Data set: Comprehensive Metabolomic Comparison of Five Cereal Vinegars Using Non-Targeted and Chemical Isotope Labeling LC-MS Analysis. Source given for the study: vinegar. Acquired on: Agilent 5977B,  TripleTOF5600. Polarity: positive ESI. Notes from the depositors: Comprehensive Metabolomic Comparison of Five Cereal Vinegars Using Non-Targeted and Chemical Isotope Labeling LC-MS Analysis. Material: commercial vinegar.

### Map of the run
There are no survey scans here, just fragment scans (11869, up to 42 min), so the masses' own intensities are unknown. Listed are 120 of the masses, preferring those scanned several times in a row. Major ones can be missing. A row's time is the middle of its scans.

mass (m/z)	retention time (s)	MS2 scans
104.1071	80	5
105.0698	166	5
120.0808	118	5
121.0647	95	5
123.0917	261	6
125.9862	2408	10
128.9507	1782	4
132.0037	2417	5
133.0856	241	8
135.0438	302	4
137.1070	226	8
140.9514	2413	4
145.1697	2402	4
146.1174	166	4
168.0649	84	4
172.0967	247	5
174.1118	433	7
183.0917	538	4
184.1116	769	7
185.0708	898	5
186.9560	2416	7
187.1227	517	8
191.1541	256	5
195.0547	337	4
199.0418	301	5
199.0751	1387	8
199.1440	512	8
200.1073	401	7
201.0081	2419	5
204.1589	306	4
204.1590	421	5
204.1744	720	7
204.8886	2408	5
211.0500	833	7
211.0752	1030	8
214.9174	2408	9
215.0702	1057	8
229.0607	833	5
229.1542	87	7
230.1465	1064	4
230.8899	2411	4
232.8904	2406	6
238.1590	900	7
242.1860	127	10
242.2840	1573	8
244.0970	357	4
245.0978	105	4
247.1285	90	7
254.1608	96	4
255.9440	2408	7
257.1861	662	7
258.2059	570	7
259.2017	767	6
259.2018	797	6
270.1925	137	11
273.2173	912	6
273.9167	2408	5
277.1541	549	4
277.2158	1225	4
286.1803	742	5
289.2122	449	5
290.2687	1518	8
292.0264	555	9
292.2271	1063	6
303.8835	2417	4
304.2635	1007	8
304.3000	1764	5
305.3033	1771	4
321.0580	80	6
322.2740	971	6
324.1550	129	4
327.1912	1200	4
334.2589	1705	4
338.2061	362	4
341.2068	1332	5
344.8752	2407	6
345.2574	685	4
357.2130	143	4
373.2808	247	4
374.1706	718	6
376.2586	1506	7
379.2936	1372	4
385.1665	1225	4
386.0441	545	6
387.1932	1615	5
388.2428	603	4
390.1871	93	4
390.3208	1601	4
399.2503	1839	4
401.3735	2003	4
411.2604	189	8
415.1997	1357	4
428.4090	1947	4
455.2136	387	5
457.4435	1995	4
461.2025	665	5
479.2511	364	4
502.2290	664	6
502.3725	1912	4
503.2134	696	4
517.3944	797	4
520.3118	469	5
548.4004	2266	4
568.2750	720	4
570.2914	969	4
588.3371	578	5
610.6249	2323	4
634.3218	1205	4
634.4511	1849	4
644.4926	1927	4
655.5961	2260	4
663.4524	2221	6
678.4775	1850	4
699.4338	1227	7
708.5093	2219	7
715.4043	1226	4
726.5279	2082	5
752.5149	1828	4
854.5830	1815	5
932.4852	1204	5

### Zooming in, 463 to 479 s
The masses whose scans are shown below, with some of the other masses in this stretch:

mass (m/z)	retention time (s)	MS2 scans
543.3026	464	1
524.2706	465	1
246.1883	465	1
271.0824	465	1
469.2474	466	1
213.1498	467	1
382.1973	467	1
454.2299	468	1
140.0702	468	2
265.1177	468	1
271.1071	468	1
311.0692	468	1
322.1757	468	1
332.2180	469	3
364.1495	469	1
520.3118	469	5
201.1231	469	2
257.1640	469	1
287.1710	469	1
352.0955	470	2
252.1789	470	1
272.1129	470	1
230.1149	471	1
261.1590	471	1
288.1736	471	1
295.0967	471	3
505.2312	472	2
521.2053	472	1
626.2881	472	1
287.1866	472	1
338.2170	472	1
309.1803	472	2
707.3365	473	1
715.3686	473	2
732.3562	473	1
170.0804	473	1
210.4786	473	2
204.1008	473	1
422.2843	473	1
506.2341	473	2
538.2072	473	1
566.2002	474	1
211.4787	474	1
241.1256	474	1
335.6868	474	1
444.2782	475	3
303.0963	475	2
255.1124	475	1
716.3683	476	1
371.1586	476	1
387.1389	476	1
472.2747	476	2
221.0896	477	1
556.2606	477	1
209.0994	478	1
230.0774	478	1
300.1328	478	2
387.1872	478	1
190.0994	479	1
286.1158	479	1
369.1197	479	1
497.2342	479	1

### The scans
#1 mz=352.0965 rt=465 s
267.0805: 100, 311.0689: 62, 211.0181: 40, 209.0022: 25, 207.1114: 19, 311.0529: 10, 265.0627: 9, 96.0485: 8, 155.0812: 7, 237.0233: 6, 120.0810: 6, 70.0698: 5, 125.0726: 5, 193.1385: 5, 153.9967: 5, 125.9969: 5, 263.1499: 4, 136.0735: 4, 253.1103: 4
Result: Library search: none. Ranked ion formulas (unconfirmed): C15H18N3O5S+ 0.31. By mass alone: 120.0810 C8H10N+.

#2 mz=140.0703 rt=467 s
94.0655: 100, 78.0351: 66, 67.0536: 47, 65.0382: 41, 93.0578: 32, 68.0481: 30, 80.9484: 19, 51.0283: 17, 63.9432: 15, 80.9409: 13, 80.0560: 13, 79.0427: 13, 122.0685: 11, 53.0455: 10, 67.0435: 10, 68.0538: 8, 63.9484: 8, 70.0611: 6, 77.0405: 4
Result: Likely formula C7H9NO2 ([M+H]+, ion C7H10NO2+). A better scan would help confirm this.
Fragment ions: 94.0655: C6H8N+; 78.0351: C5H4N+; 67.0536: C5H7+; 65.0382: C5H5+

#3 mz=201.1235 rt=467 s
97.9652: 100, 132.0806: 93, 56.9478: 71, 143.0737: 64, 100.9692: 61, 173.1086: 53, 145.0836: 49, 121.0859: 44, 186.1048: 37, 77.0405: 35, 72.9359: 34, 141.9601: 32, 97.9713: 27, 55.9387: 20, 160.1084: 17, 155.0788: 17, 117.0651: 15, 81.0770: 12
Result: Tentative composition C9H17N2O3+. Possibly formed in the source. Much of the strong signal is not assigned to this ion.

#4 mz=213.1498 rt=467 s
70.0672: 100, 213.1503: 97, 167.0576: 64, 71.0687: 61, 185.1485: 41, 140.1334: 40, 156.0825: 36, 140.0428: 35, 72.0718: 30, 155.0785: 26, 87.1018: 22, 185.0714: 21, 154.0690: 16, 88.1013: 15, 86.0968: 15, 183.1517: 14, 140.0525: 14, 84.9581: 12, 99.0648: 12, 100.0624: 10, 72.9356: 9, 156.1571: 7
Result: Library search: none. Formula: undetermined.

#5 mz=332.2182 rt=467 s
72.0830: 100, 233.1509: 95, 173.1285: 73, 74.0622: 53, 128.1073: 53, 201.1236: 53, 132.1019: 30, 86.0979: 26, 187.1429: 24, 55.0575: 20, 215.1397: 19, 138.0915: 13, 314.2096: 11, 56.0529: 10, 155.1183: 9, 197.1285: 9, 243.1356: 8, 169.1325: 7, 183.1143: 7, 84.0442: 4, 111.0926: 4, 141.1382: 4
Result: The ion is C15H30N3O5+. Class: Polypeptides.
Fragment ions: 314.2096: C15H28N3O4+; 243.1356: C11H19N2O4+; 233.1509: C10H21N2O4+; 215.1397: C10H19N2O3+; 201.1236: C9H17N2O3+; 197.1285: C10H17N2O2+; 187.1429: C9H19N2O2+; 183.1143: C9H15N2O2+; 173.1285: C8H17N2O2+; 169.1325: C9H17N2O+; 155.1183: C8H15N2O+; 141.1382: C8H17N2+; 138.0915: C8H12NO+; 132.1019: C6H14NO2+; 128.1073: C7H14NO+; 111.0926: C6H11N2+; 84.0442: C4H6NO+

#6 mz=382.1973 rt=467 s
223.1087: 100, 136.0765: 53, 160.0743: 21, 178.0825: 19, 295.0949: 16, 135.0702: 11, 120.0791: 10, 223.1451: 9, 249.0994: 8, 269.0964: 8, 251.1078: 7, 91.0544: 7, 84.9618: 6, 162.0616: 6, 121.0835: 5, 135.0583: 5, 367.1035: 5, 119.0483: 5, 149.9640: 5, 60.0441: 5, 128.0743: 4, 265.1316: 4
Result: Tentative composition C18H28N3O6+.
Fragment ions: 295.0949: C13H15N2O6+; 251.1078: C17H15O2+; 223.1451: C12H19N2O2+; 223.1087: C11H15N2O3+; 178.0825: C5H12N3O4+; 136.0765: C8H10NO+; 119.0483: C8H7O+; 91.0544: C7H7+; 60.0441: C2H6NO+
Candidates for C18H27N3O6 [M+H]+, with the chance of each: Ser-Tyr-Leu, CC(C)CC(NC(=O)C(Cc1ccc(O)cc1)NC(=O)C(N)CO)C(=O)O, p=0.18; Ser-Tyr-Ile, CCC(C)C(NC(=O)C(Cc1ccc(O)cc1)NC(=O)C(N)CO)C(=O)O, p=0.12; Tyr-Ser-Leu, CC(C)CC(NC(=O)C(CO)NC(=O)C(N)Cc1ccc(O)cc1)C(=O)O, p=0.11; Tyr-Ser-Ile, CCC(C)C(NC(=O)C(CO)NC(=O)C(N)Cc1ccc(O)cc1)C(=O)O, p=0.06; not listed, p=0.53

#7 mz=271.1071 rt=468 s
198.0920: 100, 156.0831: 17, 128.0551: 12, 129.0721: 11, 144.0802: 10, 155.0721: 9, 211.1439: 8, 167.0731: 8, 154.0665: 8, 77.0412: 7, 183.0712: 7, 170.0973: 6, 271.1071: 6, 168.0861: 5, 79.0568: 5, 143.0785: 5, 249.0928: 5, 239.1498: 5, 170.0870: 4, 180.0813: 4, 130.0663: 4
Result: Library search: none. Ranked ion formulas (unconfirmed): C15H15N2O3+ 0.66. Top candidate: [M+H]+ of C15H14N2O3. Under C15H15N2O3+: assigned product ions: 198.0920 C13H12NO+, 180.0813 C13H10N+, 170.0973 C12H12N+, 154.0665 C11H8N+, 144.0802 C10H10N+, 130.0663 C9H8N+.

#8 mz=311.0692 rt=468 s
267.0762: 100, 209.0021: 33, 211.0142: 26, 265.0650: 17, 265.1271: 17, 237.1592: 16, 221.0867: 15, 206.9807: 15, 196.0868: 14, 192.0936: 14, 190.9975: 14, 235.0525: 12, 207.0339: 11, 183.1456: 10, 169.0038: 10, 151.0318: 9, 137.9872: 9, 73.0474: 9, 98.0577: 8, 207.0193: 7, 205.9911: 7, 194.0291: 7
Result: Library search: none. Formula: undetermined. Precursor loses CH2O2 to 265.0650.

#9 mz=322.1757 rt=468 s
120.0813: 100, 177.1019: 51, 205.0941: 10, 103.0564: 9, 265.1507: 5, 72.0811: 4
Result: Likely Gly-Phe-Val, CC(C)C(NC(=O)C(Cc1ccccc1)NC(=O)CN)C(=O)O or a close isomer (C16H23N3O4, [M+H]+). Class: Carboxylic acids and derivatives.
Fragment ions: 177.1019: C10H13N2O+; 120.0813: C8H10N+; 72.0811: C4H10N+

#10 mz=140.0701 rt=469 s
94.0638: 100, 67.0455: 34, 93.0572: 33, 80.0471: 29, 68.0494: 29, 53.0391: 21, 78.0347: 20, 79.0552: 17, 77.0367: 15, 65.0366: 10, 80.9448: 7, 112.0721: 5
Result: Likely formula C7H9NO2 ([M+H]+, ion C7H10NO2+).

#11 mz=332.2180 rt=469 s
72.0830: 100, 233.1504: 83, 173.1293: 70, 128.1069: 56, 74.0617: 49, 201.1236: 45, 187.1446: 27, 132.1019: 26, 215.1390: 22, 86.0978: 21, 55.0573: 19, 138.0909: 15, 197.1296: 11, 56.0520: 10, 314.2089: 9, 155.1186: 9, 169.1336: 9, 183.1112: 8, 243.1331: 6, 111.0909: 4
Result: The ion is C15H30N3O5+. Class: Polypeptides.
Fragment ions: 314.2089: C15H28N3O4+; 243.1331: C11H19N2O4+; 233.1504: C10H21N2O4+; 215.1390: C10H19N2O3+; 201.1236: C9H17N2O3+; 197.1296: C10H17N2O2+; 187.1446: C9H19N2O2+; 173.1293: C8H17N2O2+; 169.1336: C9H17N2O+; 155.1186: C8H15N2O+; 138.0909: C8H12NO+; 132.1019: C6H14NO2+; 128.1069: C7H14NO+; 111.0909: C6H11N2+; 86.0978: C5H12N+

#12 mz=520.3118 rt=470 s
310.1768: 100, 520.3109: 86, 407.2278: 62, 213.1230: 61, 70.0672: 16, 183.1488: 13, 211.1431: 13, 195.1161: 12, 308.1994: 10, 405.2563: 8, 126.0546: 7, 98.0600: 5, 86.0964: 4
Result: Likely formula C26H41N5O6 ([M+H]+, ion C26H42N5O6+). Class: Polypeptides.
Fragment ions: 520.3109: C26H42N5O6+ (precursor); 407.2278: C20H31N4O5+; 310.1768: C15H24N3O4+; 213.1230: C10H17N2O3+; 195.1161: C15H15+; 183.1488: C10H19N2O+; 126.0546: C6H8NO2+; 98.0600: C5H8NO+; 86.0964: C5H12N+
Candidates for C26H41N5O6 [M+H]+, with the chance of each: CCC(C)C(N)C(=O)N1CCCC1C(=O)N1CCCC1C(=O)N1CCCC1C(=O)N1CCCC1C(=O)O (in silico), p=0.12; CC(C)CC(N)C(=O)N1CCCC1C(=O)N1CCCC1C(=O)N1CCCC1C(=O)N1CCCC1C(=O)O (in silico), p=0.08; not listed, p=0.80

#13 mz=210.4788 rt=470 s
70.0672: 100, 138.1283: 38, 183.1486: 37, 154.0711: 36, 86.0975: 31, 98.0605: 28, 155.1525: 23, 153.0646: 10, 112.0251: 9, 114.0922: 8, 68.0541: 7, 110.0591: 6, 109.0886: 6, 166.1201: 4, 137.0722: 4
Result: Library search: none. Formula: undetermined.

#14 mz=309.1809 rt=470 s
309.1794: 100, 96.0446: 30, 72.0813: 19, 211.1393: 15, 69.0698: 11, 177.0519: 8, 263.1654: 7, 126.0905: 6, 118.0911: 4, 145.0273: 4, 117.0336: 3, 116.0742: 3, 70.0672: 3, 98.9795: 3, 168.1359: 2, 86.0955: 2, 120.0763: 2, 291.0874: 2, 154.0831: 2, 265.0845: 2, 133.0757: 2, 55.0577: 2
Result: Tentative composition C16H25N2O4+.
Fragment ions: 309.1794: C16H25N2O4+ (precursor); 145.0273: C9H5O2+; 133.0757: C8H9N2+; 126.0905: C7H12NO+; 117.0336: C8H5O+; 96.0446: C5H6NO+; 86.0955: C5H12N+; 72.0813: C4H10N+; 69.0698: C5H9+

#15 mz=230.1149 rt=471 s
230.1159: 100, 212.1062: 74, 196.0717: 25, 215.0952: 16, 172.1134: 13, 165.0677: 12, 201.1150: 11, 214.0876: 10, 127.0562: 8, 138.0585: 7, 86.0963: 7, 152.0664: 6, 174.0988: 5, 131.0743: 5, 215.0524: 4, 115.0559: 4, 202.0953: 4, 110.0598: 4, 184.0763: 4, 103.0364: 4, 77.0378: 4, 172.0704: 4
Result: Tentatively Ciclopirox, Cc1cc(C2CCCCC2)n(O)c(=O)c1 (C12H17NO2, [M+Na]+).
Fragment ions: 230.1159: C12H17NNaO2+ (precursor); 212.1062: C12H15NNaO+; 172.1134: C12H14N+; 110.0598: C6H8NO+; 86.0963: C5H12N+; 77.0378: C6H5+
Candidates for C12H17NO2 [M+Na]+, with the chance of each: Ciclopirox, Cc1cc(C2CCCCC2)n(O)c(=O)c1, p=0.62; 5-aminopentyl benzoate, NCCCCCOC(=O)c1ccccc1, p=0.07; not listed, p=0.31

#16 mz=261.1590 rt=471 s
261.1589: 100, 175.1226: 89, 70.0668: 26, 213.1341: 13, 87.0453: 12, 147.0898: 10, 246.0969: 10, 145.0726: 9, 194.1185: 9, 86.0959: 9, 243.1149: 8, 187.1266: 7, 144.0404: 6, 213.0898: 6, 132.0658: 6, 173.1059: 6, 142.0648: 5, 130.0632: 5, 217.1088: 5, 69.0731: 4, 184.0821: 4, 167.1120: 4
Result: Likely formula C15H20N2O2 ([M+H]+, ion C15H21N2O2+).
Fragment ions: 261.1589: C15H21N2O2+ (precursor); 194.1185: C11H16NO2+; 175.1226: C11H15N2+; 142.0648: C10H8N+; 87.0453: C4H7O2+; 86.0959: C5H12N+

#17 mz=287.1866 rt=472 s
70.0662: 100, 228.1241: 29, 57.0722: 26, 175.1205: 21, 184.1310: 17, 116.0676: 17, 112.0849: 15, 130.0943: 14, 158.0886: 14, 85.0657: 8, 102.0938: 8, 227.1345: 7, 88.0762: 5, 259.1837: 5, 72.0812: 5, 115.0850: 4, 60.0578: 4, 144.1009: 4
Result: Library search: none. Formula: undetermined. By mass alone: 88.0762 C4H10NO+, 85.0657 C5H9O+, 70.0662 C4H8N+. Possible markers: 70.0662 (proline immonium).

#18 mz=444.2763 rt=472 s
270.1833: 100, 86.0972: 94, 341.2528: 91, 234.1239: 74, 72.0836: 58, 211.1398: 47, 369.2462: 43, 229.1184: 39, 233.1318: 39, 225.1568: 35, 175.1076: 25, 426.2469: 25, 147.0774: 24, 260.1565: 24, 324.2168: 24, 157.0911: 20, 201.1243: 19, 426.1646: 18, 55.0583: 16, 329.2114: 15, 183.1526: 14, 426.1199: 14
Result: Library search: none. Formula: undetermined. Precursor loses C2H5NO2 to 369.2462. By mass alone: 86.0972 C5H12N+. Possible markers: 86.0972 (leucine or isoleucine immonium).

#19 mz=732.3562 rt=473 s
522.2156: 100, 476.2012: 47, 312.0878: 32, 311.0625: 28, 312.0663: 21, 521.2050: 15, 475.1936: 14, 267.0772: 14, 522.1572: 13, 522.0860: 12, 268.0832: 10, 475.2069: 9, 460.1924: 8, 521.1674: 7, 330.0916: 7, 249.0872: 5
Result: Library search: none. Ranked ion formulas (unconfirmed): C36H55NNaO13+ 0.09.

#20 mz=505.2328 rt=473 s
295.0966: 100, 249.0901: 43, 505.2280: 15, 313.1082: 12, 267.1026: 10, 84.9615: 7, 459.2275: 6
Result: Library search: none. Ranked ion formulas (unconfirmed): C29H33N2O6+ 0.44.

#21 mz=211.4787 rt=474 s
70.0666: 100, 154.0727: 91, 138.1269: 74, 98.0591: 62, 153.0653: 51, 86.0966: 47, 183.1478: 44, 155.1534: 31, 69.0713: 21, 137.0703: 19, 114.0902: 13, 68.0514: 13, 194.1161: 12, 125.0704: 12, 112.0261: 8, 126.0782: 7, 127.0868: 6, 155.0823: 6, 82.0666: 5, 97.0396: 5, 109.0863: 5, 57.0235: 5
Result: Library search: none. Formula: undetermined.

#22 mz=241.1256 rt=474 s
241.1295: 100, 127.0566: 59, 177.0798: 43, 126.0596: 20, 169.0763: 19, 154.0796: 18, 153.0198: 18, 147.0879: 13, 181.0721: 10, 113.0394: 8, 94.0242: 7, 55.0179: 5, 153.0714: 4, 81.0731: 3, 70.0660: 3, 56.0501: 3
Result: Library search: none. Formula: undetermined. By mass alone: 55.0179 C3H3O+.

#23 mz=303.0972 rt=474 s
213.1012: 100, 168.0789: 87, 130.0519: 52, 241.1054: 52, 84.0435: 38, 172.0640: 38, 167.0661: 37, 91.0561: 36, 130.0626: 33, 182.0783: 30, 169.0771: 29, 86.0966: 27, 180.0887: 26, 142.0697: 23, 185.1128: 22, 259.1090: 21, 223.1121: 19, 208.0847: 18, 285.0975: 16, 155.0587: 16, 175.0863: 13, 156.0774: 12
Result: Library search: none. Formula: undetermined. Precursor loses CO2 to 259.1090. By mass alone: 86.0966 C5H12N+. Possible markers: 86.0966 (leucine or isoleucine immonium).

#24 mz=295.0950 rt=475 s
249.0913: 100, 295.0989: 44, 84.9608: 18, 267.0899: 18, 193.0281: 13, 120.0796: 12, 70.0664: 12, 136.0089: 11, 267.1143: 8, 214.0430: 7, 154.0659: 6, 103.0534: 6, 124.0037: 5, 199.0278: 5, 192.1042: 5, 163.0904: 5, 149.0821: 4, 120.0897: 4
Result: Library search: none. Ranked ion formulas (unconfirmed): C10H19N2O6S+ 0.20. Precursor loses CH2O2 to 249.0913. By mass alone: 70.0664 C4H8N+.

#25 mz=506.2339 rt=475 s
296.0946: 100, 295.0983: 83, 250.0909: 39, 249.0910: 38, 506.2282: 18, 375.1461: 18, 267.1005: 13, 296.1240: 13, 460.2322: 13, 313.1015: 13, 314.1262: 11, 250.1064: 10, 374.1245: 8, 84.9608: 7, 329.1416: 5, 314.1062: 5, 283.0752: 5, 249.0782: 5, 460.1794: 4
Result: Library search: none. Ranked ion formulas (unconfirmed): C22H40N3O6S2+ 0.08. Precursor loses CH2O2 to 460.2322.

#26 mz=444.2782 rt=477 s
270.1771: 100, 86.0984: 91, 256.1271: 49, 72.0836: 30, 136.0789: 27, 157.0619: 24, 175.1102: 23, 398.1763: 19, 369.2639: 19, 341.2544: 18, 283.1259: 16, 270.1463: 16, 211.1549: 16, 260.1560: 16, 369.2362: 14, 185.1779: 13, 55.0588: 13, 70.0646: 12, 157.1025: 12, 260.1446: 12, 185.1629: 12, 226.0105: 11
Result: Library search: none. Formula: undetermined. By mass alone: 157.1025 C12H13+, 70.0646 C4H8N+.

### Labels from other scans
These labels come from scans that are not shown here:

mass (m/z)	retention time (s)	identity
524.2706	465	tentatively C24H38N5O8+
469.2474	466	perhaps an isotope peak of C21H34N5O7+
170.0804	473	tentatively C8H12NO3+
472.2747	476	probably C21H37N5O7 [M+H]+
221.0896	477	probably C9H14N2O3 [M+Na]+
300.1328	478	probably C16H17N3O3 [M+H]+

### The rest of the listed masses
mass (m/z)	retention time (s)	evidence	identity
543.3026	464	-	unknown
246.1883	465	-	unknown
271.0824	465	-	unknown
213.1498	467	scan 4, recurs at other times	unknown (perhaps background, or a peak's tail)
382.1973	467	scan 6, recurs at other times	tentatively C18H28N3O6+ (perhaps background, or a peak's tail)
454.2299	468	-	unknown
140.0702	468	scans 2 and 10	probably C7H9NO2 [M+H]+
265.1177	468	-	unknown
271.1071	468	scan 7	unknown
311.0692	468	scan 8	unknown
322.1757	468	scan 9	likely Gly-Phe-Val or an isomer, C16H23N3O4 [M+H]+
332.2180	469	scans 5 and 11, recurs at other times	C15H30N3O5+ (perhaps background, or a peak's tail)
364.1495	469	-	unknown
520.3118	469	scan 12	probably C26H41N5O6 [M+H]+
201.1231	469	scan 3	tentatively C9H17N2O3+ (the spectrum may be mixed)
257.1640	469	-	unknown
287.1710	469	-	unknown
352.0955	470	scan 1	unknown
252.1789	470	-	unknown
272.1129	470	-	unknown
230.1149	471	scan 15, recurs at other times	tentatively Ciclopirox, C12H17NO2 [M+Na]+ (perhaps background, or a peak's tail)
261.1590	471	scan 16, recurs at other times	probably C15H20N2O2 [M+H]+ (perhaps background, or a peak's tail)
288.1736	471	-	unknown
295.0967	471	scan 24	unknown
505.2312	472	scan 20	unknown
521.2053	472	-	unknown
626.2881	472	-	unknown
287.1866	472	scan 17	unknown
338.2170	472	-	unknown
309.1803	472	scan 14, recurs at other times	tentatively C16H25N2O4+ (perhaps background, or a peak's tail)
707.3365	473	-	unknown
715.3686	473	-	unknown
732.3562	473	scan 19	unknown
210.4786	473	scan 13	unknown
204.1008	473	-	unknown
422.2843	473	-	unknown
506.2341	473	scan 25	unknown
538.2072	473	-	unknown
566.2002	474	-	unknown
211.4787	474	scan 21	unknown
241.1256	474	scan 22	unknown
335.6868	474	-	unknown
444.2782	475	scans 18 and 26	unknown
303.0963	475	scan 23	unknown
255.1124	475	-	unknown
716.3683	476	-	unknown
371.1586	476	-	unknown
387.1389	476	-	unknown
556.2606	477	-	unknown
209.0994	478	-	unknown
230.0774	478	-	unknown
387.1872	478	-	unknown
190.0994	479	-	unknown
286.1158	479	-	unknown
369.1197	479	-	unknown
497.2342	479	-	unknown